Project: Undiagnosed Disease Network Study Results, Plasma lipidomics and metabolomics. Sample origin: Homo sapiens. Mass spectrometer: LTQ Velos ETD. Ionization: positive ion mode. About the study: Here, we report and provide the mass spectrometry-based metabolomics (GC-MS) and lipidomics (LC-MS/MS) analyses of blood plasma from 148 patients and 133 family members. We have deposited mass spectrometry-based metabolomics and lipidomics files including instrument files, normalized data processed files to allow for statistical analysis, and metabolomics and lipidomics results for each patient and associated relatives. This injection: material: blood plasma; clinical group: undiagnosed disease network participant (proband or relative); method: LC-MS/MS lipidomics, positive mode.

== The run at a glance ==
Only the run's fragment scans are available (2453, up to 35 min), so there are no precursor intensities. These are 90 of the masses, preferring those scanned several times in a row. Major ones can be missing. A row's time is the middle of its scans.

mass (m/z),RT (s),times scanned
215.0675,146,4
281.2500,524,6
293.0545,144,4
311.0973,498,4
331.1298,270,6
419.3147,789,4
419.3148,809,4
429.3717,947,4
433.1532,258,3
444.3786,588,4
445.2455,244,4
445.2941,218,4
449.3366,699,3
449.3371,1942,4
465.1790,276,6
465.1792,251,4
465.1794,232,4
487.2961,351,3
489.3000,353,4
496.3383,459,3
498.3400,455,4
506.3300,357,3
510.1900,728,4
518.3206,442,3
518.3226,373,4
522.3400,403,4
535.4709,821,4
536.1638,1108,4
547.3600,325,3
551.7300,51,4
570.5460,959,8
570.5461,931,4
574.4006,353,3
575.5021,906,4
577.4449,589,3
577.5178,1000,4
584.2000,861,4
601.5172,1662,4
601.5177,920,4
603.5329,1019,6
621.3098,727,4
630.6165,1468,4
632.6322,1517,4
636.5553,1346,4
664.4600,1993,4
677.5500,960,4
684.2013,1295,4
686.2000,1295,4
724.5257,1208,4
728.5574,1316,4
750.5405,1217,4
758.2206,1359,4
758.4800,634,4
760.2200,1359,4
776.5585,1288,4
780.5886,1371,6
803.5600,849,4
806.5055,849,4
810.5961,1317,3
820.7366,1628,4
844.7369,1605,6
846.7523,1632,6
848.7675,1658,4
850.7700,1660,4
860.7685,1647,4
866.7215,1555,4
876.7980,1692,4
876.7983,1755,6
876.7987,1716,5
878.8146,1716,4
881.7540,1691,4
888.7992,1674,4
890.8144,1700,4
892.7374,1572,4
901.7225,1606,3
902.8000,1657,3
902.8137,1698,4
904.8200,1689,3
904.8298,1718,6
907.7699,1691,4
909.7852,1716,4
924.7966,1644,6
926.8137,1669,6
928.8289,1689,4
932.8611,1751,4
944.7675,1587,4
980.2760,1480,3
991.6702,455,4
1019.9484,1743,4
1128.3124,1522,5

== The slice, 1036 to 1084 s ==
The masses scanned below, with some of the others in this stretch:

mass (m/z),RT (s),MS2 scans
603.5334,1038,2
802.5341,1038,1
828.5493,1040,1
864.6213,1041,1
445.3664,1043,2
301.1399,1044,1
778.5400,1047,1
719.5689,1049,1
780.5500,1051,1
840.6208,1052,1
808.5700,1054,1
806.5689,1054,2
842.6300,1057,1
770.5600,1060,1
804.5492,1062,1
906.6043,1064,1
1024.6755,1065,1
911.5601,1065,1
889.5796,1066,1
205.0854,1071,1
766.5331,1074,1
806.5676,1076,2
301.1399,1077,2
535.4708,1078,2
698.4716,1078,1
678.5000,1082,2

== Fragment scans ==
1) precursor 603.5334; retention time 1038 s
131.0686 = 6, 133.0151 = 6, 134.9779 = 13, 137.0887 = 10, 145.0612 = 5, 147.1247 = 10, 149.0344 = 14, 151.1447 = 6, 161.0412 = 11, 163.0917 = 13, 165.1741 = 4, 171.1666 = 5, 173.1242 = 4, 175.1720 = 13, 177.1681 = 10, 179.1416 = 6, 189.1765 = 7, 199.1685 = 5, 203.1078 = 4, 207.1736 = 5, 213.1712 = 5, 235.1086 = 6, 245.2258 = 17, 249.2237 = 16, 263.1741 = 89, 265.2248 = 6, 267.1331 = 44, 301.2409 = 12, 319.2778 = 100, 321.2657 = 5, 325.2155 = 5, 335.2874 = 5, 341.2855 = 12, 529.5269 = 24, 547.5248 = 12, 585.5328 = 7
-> Ion formula probably C39H71O4+. Much of the strong signal is not assigned to this ion.

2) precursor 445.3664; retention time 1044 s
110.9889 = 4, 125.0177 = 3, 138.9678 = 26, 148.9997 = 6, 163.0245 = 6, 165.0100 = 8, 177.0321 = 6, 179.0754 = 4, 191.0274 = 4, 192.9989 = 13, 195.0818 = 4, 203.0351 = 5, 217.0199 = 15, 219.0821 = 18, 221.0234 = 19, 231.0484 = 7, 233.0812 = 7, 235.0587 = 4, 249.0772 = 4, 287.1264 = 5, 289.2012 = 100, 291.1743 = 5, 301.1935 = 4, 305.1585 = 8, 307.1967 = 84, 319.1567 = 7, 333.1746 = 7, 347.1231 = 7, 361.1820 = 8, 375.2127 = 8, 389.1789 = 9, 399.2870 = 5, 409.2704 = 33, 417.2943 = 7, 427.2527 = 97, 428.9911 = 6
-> Ion formula probably C29H49O3+. A better scan would help confirm this. Much of the strong signal is not assigned to this ion.

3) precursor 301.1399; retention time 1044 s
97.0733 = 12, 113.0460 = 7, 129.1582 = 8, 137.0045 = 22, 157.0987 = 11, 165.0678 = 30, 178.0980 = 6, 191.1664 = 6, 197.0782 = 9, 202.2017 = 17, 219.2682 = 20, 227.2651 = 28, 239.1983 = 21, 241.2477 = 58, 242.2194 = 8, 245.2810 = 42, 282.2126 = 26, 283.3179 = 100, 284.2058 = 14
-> Ion formula C16H22NaO4+; adduct and structure open. This ion alone may not settle the call.

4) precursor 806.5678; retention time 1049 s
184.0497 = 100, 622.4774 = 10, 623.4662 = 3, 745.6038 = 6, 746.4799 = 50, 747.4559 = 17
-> Ion formula probably C46H81NO8P+.

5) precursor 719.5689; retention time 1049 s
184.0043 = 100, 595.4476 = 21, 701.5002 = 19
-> Ion formula probably C39H80N2O7P+. A better scan would help confirm this.

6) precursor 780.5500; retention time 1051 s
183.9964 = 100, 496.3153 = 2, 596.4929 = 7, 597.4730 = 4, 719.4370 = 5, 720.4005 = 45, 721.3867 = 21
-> Ion formula C44H79NO8P+; adduct and structure open.

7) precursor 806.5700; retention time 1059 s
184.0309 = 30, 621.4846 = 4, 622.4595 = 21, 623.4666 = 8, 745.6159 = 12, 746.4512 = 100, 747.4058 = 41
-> Ion formula probably C46H81NO8P+. Much of the strong signal is not assigned to this ion.

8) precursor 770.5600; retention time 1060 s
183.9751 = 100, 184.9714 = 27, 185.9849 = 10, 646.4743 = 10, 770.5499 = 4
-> Ion formula probably C43H79NO8P+. What was isolated is the M+2 isotope of that ion.

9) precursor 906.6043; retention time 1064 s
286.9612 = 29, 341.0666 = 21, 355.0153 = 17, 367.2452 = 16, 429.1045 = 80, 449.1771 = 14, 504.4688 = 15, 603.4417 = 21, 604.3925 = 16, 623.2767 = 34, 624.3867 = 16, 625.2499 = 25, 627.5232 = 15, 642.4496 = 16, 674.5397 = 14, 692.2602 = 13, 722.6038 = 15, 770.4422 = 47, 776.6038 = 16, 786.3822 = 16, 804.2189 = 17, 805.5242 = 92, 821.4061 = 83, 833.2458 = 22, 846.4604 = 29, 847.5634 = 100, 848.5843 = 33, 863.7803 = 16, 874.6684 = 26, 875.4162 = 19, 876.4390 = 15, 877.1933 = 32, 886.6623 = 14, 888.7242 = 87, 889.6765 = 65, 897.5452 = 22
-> Ion formula probably C47H89NO13P+. This ion alone may not settle the call.

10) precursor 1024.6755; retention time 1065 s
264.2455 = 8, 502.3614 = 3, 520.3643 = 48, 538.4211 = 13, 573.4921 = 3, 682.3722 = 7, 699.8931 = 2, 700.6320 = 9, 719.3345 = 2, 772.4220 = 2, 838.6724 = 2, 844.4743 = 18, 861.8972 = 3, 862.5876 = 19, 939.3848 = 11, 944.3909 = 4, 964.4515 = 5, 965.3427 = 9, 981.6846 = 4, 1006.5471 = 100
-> Ion formula probably C52H98NO18+. A better scan would help confirm this. Much of the strong signal is not assigned to this ion.

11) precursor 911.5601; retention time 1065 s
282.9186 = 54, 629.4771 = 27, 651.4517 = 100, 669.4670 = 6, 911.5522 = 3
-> Ion formula probably C47H85NaO13P+. A better scan would help confirm this.

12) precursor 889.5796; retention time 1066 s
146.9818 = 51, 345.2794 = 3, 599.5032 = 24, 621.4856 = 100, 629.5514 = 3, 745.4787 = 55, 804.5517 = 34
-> A weak lead: PI 38:3, C47H85O13P, [M+H]+. A better scan would help confirm this.
Peak formulas, by exact mass: m/z 804.5517 C43H81O11P+• | m/z 621.4856 C34H70O7P+ | m/z 599.5032 C39H67O4+

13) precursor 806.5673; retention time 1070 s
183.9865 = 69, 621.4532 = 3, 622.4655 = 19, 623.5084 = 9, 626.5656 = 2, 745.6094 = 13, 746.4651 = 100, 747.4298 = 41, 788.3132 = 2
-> Ion formula probably C46H81NO8P+. Much of the strong signal is not assigned to this ion.

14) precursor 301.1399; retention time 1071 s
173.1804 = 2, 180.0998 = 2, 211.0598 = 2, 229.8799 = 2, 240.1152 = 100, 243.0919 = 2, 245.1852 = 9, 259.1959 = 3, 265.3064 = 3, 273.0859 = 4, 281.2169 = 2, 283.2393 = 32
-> Ion formula probably C16H22NaO4+. A better scan would help confirm this.

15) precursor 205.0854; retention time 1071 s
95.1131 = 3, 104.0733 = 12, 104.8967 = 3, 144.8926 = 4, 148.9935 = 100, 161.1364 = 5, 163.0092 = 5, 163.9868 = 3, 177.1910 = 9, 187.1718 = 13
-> Ion formula probably C12H13O3+. A better scan would help confirm this. Much of the strong signal is not assigned to this ion.

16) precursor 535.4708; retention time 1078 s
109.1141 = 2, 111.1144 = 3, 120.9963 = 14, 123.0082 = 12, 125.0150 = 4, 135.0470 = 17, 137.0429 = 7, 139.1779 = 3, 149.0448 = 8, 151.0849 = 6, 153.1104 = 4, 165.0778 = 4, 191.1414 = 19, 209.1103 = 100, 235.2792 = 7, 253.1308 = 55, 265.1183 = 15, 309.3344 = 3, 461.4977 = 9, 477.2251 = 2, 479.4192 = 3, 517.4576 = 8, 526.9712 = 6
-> Ion formula C34H63O4+; adduct and structure open. A better scan would help confirm this. Much of the strong signal is not assigned to this ion.

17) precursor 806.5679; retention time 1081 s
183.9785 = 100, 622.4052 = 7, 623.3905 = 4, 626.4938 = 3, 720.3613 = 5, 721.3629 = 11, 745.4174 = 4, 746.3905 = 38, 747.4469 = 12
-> C46H81NO8P+; most likely C46H80NO8P as [M+H]+. No structure assigned. A better scan would help confirm this.

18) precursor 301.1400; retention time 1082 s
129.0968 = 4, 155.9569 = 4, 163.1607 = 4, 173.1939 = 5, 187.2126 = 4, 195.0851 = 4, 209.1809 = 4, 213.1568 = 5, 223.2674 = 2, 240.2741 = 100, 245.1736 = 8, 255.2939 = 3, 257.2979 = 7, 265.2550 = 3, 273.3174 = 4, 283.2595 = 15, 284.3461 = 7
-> Ion formula C16H22NaO4+; adduct and structure open. This ion alone may not settle the call.

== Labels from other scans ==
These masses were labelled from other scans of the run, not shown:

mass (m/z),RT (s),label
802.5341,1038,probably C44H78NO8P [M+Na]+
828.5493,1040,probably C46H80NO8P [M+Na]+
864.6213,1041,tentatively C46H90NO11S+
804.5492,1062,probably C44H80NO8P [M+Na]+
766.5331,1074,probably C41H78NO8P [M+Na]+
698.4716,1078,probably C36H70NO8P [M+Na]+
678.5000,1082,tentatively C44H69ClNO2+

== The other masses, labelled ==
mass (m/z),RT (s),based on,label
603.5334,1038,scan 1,tentatively C39H71O4+ (the spectrum may be mixed)
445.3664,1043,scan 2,tentatively C29H49O3+ (the spectrum may be mixed)
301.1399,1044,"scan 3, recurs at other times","probably C16H22NaO4+ (perhaps background, or a peak's tail)"
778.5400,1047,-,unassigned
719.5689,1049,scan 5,tentatively C39H80N2O7P+
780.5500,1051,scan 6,probably C44H79NO8P+
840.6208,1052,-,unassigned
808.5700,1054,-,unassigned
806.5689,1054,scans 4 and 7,tentatively C46H81NO8P+
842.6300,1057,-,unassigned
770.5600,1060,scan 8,perhaps an isotope peak of C43H79NO8P+
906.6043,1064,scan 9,tentatively C47H89NO13P+
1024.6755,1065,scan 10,tentatively C52H98NO18+ (the spectrum may be mixed)
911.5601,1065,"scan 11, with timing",probably [M+Na]+ of the molecule that gives 889.5796 (tentatively PI 38:3)
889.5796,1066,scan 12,"tentatively PI 38:3, C47H85O13P [M+H]+"
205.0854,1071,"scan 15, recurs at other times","tentatively C12H13O3+ (the spectrum may be mixed) (perhaps background, or a peak's tail)"
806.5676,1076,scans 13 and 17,probably C46H80NO8P [M+H]+
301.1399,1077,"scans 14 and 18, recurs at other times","tentatively C16H22NaO4+ (perhaps background, or a peak's tail)"
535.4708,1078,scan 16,probably C34H63O4+ (the spectrum may be mixed)

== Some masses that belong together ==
- At 1066 s, 2 masses probably come from one molecule, tentatively PI 38:3 (C47H85O13P): 889.5796 [M+H]+ and 911.5601 [M+Na]+.